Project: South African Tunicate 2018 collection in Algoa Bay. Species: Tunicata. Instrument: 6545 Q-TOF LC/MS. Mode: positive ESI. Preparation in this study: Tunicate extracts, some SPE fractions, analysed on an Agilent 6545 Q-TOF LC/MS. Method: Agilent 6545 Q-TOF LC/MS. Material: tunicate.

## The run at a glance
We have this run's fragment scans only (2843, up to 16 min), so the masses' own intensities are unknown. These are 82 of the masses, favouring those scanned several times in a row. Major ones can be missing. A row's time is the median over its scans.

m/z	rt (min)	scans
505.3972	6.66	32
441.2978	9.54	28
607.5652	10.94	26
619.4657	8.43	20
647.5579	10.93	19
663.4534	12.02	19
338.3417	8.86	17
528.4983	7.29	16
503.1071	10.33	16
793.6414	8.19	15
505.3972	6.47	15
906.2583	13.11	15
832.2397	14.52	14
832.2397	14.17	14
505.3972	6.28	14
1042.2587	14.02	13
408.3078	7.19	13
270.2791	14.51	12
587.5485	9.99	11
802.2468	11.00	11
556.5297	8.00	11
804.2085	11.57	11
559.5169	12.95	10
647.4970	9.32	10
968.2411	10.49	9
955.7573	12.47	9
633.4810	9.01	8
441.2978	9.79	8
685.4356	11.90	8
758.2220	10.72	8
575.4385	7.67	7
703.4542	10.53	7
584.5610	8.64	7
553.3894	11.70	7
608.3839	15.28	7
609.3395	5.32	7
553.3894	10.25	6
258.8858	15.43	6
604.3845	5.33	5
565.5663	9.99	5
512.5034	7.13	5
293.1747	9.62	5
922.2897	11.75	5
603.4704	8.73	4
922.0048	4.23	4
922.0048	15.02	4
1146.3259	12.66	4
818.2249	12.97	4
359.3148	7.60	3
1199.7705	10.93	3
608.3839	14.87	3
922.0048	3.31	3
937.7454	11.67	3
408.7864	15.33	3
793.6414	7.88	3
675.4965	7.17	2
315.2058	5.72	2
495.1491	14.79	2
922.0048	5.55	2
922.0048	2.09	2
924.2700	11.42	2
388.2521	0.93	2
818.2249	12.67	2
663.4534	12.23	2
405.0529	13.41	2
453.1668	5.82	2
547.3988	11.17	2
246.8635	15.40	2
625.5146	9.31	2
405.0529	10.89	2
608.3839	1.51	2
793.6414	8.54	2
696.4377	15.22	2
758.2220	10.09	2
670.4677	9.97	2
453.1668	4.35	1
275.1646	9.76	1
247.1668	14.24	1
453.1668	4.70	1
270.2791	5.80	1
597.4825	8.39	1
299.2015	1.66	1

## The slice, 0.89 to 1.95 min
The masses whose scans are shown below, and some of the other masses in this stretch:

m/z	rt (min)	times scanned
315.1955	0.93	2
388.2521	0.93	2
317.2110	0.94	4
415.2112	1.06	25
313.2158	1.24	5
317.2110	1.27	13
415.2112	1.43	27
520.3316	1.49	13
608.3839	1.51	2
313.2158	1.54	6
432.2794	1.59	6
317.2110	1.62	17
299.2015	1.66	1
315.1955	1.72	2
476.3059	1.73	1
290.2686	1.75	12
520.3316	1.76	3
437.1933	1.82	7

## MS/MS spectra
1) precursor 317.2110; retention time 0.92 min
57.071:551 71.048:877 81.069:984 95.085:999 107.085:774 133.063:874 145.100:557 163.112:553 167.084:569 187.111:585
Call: Composition C20H29O3+; not identified further. Estimated probability 0.97.
Annotated peaks: 71.048: C4H7O+; 81.069: C6H9+; 95.085: C7H11+; 107.085: C8H11+; 145.100: C11H13+ (loss of C9H16O3); 163.112: C11H15O+ (loss of C9H14O2); 187.111: C13H15O+ (loss of C7H14O2)

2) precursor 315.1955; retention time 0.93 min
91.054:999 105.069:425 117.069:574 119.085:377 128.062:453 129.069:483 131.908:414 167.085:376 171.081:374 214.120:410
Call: Composition C20H27O3+; not identified further. Estimated probability 1.00.
Annotated peaks: 91.054: C7H7+; 105.069: C8H9+; 117.069: C9H9+ (loss of C11H18O3); 119.085: C9H11+ (loss of C11H16O3); 128.062: C10H8+•; 129.069: C10H9+ (loss of C10H18O3); 167.085: C13H11+ (loss of C7H16O3); 171.081: C12H11O+ (loss of C8H16O2)

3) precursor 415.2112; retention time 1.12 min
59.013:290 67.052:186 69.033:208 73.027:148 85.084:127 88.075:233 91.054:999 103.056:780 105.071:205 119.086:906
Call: Composition C24H31O6+; not identified further. Estimated probability 0.93.
Ranked candidates for C24H32O7 [M+H-H2O]+: Schizandrin, COc1cc2c(c(OC)c1OC)-c1c(cc(OC)c(OC)c1OC)CC(C)(O)C(C)C2, p=0.39; none of these, p=0.61
Annotated peaks: 59.013: C2H3O2+; 69.033: C4H5O+; 91.054: C7H7+; 119.086: C9H11+

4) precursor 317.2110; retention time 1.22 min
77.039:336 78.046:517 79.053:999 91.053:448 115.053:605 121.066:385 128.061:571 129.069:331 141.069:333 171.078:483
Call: Composition C20H29O3+; not identified further. Estimated probability 0.95.
Ranked candidates for C20H28O3 [M+H]+: methandienone m, CC12C=CC(=O)C=C1C(O)CC1C2CCC2(C)C1CCC2(C)O, p=0.11; 15-deoxy-PGJ2, CCCCCC=CC=C1C(=O)C=CC1CC=CCCCC(=O)O, p=0.07; 12-deoxy-J2-IsoP, CCCCCC=CCC=CC=C1C(=O)C=CC1CCCC(=O)O, p=0.06; none of these, p=0.76
Annotated peaks: 77.039: C6H5+; 78.046: C6H6+•; 79.053: C6H7+; 128.061: C10H8+•; 129.069: C10H9+ (loss of C10H20O3)

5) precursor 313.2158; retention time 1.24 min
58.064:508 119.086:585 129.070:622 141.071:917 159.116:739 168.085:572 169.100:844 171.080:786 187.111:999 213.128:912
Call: Composition C21H29O2+; not identified further. Estimated probability 0.98.
Ranked candidates for C21H28O2 [M+H]+: dydrogesterone, CC(=O)C1CCC2C3C=CC4=CC(=O)CCC4(C)C3CCC12C, p=0.20; C=CC1CCC2C3CC4OCC5(CCC(=O)C=C45)C3CCC12C, p=0.07; none of these, p=0.73
Annotated peaks: 119.086: C9H11+ (loss of C12H18O2); 129.070: C10H9+ (loss of C11H20O2); 159.116: C12H15+ (loss of C9H14O2); 169.100: C13H13+ (loss of C8H16O2); 171.080: C12H11O+ (loss of C9H18O); 187.111: C13H15O+ (loss of C8H14O); 213.128: C15H17O+ (loss of C6H12O)

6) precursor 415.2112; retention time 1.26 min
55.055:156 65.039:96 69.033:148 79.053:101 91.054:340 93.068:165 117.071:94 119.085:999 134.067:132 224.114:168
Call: Composition C24H31O6+; not identified further. Estimated probability 0.94.
Ranked candidates: Schizandrin, COc1cc2c(c(OC)c1OC)-c1c(cc(OC)c(OC)c1OC)CC(C)(O)C(C)C2 as [M+H-H2O]+, p=0.17; CCc1ccc(C2OC3COC(c4ccc(CC)cc4)OC3C(C(O)CO)O2)cc1 as [M+H]+, p=0.08; none of these, p=0.75
Annotated peaks: 55.055: C4H7+; 65.039: C5H5+; 69.033: C4H5O+; 79.053: C6H7+; 91.054: C7H7+; 119.085: C9H11+

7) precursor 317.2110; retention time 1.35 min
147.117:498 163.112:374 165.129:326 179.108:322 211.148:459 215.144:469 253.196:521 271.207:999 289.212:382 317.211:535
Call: Composition C20H29O3+; not identified further. Estimated probability 1.00.
Annotated peaks: 147.117: C11H15+ (loss of C9H14O3); 163.112: C11H15O+ (loss of C9H14O2); 211.148: C16H19+ (loss of C4H10O3); 215.144: C15H19O+ (loss of C5H10O2); 253.196: C19H25+ (loss of CH2O2 + H2O); 271.207: C19H27O+ (loss of CH2O2); 317.211: C20H29O3+ precursor

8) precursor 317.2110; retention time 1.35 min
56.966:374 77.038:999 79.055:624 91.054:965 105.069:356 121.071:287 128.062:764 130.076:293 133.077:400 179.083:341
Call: Composition C20H29O3+; not identified further. Estimated probability 0.98.
Annotated peaks: 77.038: C6H5+; 79.055: C6H7+; 91.054: C7H7+; 105.069: C8H9+; 128.062: C10H8+•

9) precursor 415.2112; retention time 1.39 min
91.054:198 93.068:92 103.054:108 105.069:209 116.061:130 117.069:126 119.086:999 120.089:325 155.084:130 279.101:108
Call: Composition C24H31O6+; not identified further. Estimated probability 0.91.
Ranked candidates for C24H30O6 [M+H]+: CCc1ccc(C2OC3COC(c4ccc(CC)cc4)OC3C(C(O)CO)O2)cc1, p=0.30; none of these, p=0.70
Annotated peaks: 91.054: C7H7+; 103.054: C8H7+; 105.069: C8H9+; 117.069: C9H9+; 119.086: C9H11+

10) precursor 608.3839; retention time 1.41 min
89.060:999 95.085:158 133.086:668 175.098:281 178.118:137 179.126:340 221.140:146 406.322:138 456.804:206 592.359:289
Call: Composition C26H58NO14+; not identified further. Estimated probability 0.94.
Annotated peaks: 89.060: C4H9O2+; 95.085: C7H11+; 133.086: C6H13O3+; 175.098: C11H13NO+•; 221.140: C13H19NO2+•

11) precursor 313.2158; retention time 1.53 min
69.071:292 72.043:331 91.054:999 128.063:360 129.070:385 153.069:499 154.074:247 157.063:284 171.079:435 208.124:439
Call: Composition C21H29O2+; not identified further. Estimated probability 0.90.
Annotated peaks: 69.071: C5H9+; 91.054: C7H7+; 129.070: C10H9+ (loss of C11H20O2); 208.124: C16H16+•

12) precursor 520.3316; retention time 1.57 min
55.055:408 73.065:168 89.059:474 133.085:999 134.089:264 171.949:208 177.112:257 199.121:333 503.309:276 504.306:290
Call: Composition C22H50NO12+; not identified further. Estimated probability 0.92.
Annotated peaks: 55.055: C4H7+; 73.065: C4H9O+; 89.059: C4H9O2+; 133.085: C6H13O3+; 177.112: C8H17O4+

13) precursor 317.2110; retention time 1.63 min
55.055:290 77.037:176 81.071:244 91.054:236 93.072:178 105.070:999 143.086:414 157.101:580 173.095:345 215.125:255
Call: Composition C20H29O3+; not identified further. Estimated probability 0.99.
Annotated peaks: 91.054: C7H7+; 105.070: C8H9+; 143.086: C11H11+ (loss of C9H18O3); 157.101: C12H13+ (loss of C8H16O3); 173.095: C12H13O+ (loss of C8H16O2)

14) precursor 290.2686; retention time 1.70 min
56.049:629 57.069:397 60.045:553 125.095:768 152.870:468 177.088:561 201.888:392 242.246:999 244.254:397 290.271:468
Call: Best ion formula, uncertain: C16H36NO3+. A better scan would help confirm this.

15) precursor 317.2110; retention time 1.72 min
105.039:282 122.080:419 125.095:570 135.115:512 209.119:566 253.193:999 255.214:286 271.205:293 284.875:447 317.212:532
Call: Likely formula C20H28O3 ([M+H]+, ion C20H29O3+). Some main peaks are unassigned, so the spectrum may be mixed.

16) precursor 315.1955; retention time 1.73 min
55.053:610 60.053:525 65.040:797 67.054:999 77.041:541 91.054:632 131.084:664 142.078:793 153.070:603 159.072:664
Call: Composition C20H27O3+; not identified further.

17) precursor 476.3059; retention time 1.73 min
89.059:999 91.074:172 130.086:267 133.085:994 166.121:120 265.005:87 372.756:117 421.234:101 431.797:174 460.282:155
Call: Composition C20H46NO11+; not identified further. Estimated probability 0.95. Class: Organooxygen compounds.
Annotated peaks: 89.059: C4H9O2+; 133.085: C6H13O3+

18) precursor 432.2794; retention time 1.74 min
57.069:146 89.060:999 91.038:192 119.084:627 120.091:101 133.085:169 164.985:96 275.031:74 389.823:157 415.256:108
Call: Tentatively Nonaethylene glycol, OCCOCCOCCOCCOCCOCCOCCOCCOCCO or a related isomer (C18H38O10, [M+NH4]+). A better scan would help confirm this. Estimated probability 0.66.
Ranked candidates for C18H38O10 [M+NH4]+: Nonaethylene glycol, OCCOCCOCCOCCOCCOCCOCCOCCOCCO, p=0.23; none of these, p=0.77
Annotated peaks: 57.069: C4H9+; 89.060: C4H9O2+; 91.038: C3H7O3+

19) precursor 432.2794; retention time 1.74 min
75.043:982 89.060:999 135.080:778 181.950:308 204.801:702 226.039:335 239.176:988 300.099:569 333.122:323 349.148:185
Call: Best ion formula, uncertain: C18H42NO10+. A better scan would help confirm this. Some main peaks are unassigned, so the spectrum may be mixed.

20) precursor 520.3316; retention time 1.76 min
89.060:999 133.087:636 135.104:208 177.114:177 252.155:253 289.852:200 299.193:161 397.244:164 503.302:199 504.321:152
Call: Composition C22H50NO12+; not identified further. Estimated probability 0.93.
Annotated peaks: 89.060: C4H9O2+; 133.087: C6H13O3+

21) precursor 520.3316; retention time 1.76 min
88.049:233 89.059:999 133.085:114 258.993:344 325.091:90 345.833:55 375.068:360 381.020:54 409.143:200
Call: [M+NH4]+ of C22H46O12, probably undecaethylene glycol, OCCOCCOCCOCCOCCOCCOCCOCCOCCOCCOCCO.

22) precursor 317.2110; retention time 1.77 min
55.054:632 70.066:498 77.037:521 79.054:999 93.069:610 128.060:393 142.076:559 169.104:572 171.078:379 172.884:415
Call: Fragments with one fitting formula: 79.054 C6H7+, 70.066 C4H8N+, 55.054 C4H7+.

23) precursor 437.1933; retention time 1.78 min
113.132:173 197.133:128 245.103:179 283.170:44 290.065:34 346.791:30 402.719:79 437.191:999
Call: Best ion formula, uncertain: C24H30NaO6+. A better scan would help confirm this. Estimated probability 0.88.
Annotated peaks: 113.132: C8H17+; 197.133: C15H17+; 283.170: C19H23O2+ (loss of C5H7NaO4); 437.191: C24H30NaO6+ precursor

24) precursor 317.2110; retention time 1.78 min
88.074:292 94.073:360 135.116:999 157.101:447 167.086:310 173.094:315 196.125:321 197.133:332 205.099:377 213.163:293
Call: Best ion formula, uncertain: C20H29O3+. Estimated probability 0.86.
Ranked candidates for C20H28O3 [M+H]+: CC1(O)CCC2C3CCC4=CC(=O)CCC4(C)C34OC4CC21C, p=0.19; C=C1CCC2OC2(C)CCC2C(C=O)=CC(C=C(C)C)C(O)C12, p=0.04; none of these, p=0.77
Annotated peaks: 135.116: C10H15+ (loss of C10H14O3); 157.101: C12H13+ (loss of C8H16O3); 167.086: C13H11+; 196.125: C15H16+•; 197.133: C15H17+ (loss of C5H12O3); 213.163: C16H21+ (loss of C4H8O3)

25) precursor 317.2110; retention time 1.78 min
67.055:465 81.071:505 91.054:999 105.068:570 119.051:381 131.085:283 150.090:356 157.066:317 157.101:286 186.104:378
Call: Composition C20H29O3+; not identified further.

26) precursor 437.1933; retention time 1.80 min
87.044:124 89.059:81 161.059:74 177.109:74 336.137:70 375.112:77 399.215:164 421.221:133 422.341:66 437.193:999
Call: Best ion formula, uncertain: C24H30NaO6+. A better scan would help confirm this.

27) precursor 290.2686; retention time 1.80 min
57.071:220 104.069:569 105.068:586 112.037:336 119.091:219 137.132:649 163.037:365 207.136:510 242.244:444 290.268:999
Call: Composition C16H36NO3+; not identified further. A better scan would help confirm this.

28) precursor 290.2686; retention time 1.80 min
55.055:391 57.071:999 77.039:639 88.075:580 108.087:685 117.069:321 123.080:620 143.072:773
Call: Best ion formula, uncertain: C16H36NO3+. A better scan would help confirm this. Estimated probability 0.70.
Ranked candidates for C16H32O3 [M+NH4]+: 16-hydroxypalmitic acid, O=C(O)CCCCCCCCCCCCCCCO, p=0.11; Hexadecanoic acid, 8-hydroxy-, (S)-, CCCCCCCCC(O)CCCCCCC(=O)O, p=0.04; none of these, p=0.85
Annotated peaks: 55.055: C4H7+; 57.071: C4H9+; 77.039: C6H5+; 88.075: C4H10NO+; 123.080: C8H11O+

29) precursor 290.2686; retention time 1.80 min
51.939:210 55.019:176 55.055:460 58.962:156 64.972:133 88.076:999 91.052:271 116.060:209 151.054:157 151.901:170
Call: Best ion formula, uncertain: C16H36NO3+. Estimated probability 0.71.
Annotated peaks: 55.019: C3H3O+; 55.055: C4H7+; 88.076: C4H10NO+

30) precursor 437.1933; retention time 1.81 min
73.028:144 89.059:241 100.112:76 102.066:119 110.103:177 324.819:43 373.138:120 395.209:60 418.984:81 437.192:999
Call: Best ion formula, uncertain: C24H30NaO6+. A better scan would help confirm this.

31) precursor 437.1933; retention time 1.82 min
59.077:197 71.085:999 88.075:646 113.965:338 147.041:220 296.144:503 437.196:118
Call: Best ion formula, uncertain: C24H30NaO6+. A better scan would help confirm this. Some main peaks are unassigned, so the spectrum may be mixed.

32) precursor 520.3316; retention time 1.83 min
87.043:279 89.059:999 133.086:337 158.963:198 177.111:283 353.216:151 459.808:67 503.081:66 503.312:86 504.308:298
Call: [M+NH4]+ of C22H46O12, probably undecaethylene glycol, OCCOCCOCCOCCOCCOCCOCCOCCOCCOCCOCCO. Estimated probability 0.74.
Ranked candidates for C22H46O12 [M+NH4]+: undecaethylene glycol, OCCOCCOCCOCCOCCOCCOCCOCCOCCOCCOCCO, p=0.74; none of these, p=0.26
Annotated peaks: 87.043: C4H7O2+; 89.059: C4H9O2+; 133.086: C6H13O3+; 177.111: C8H17O4+

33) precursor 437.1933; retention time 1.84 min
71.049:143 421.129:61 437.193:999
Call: [M+Na]+ of C24H30O6; best candidate, uncertain: Eplerenone, COC(=O)C1CC2=CC(=O)CCC2(C)C23OC2CC2(C)C(CCC24CCC(=O)O4)C13. A better scan would help confirm this. Estimated probability 0.51.
Ranked candidates for C24H30O6 [M+Na]+: Eplerenone, COC(=O)C1CC2=CC(=O)CCC2(C)C23OC2CC2(C)C(CCC24CCC(=O)O4)C13, p=0.51; none of these, p=0.49
Annotated peaks: 71.049: C4H7O+; 437.193: C24H30NaO6+ precursor

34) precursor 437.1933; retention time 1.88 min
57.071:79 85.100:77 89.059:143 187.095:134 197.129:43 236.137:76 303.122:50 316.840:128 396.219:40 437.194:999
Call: Best ion formula, uncertain: C24H30NaO6+. A better scan would help confirm this. Estimated probability 0.74.
Annotated peaks: 85.100: C6H13+; 187.095: C7H16NaO4+; 303.122: C17H19O5+ (loss of C7H11NaO); 437.194: C24H30NaO6+ precursor

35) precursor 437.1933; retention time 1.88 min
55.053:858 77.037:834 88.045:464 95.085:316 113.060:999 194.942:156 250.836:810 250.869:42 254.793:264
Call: Best ion formula, uncertain: C24H30NaO6+. A better scan would help confirm this. Estimated probability 0.81.
Annotated peaks: 55.053: C4H7+; 95.085: C7H11+; 113.060: C6H9O2+

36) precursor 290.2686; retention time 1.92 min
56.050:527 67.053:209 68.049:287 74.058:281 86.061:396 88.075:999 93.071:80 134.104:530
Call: Likely formula C16H35NO3 ([M+H]+, ion C16H36NO3+). Estimated probability 0.95.
Ranked candidates: 16-hydroxypalmitic acid, O=C(O)CCCCCCCCCCCCCCCO as [M+NH4]+, p=0.15; 2-[decyl-[2-(2-hydroxyethoxy)ethyl]amino]ethanol, CCCCCCCCCCN(CCO)CCOCCO as [M+H]+, p=0.06; 2-[2-hydroxyethyl(3-nonoxypropyl)amino]ethanol, CCCCCCCCCOCCCN(CCO)CCO as [M+H]+, p=0.05; none of these, p=0.74
Annotated peaks: 56.050: C3H6N+; 68.049: C4H6N+; 86.061: C4H8NO+; 88.075: C4H10NO+

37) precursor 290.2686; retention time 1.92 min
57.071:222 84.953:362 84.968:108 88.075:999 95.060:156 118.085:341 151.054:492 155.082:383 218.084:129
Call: Best ion formula, uncertain: C16H36NO3+.

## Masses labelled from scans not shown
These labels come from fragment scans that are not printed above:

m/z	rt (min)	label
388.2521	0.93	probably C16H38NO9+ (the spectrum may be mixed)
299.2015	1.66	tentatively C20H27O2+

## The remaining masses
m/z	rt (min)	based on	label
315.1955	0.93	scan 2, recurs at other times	C20H27O3+ (perhaps background, or a peak's tail)
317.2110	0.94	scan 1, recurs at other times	C20H29O3+ (perhaps background, or a peak's tail)
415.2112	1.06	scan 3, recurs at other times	C24H31O6+ (perhaps background, or a peak's tail)
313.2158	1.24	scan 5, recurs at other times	C21H29O2+ (perhaps background, or a peak's tail)
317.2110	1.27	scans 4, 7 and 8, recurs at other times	C20H29O3+ (perhaps background, or a peak's tail)
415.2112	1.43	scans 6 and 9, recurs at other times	C24H31O6+ (perhaps background, or a peak's tail)
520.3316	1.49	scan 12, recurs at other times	C22H50NO12+ (perhaps background, or a peak's tail)
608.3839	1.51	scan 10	C26H58NO14+
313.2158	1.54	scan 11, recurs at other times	C21H29O2+ (perhaps background, or a peak's tail)
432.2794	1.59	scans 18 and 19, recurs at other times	tentatively Nonaethylene glycol or an isomer, C18H38O10 [M+NH4]+, usually a lab contaminant (perhaps background, or a peak's tail)
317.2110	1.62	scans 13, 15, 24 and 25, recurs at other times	probably C20H28O3 [M+H]+ (the spectrum may be mixed) (perhaps background, or a peak's tail)
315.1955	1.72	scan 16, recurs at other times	probably C20H27O3+ (perhaps background, or a peak's tail)
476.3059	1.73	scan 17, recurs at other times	C20H46NO11+ (perhaps background, or a peak's tail)
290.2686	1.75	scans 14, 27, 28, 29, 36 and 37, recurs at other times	probably C16H35NO3 [M+H]+ (perhaps background, or a peak's tail)
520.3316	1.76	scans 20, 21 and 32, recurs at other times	likely undecaethylene glycol, C22H46O12 [M+NH4]+, usually a lab contaminant (perhaps background, or a peak's tail)
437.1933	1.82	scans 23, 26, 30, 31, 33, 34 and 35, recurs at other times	tentatively Eplerenone, C24H30O6 [M+Na]+ (perhaps background, or a peak's tail)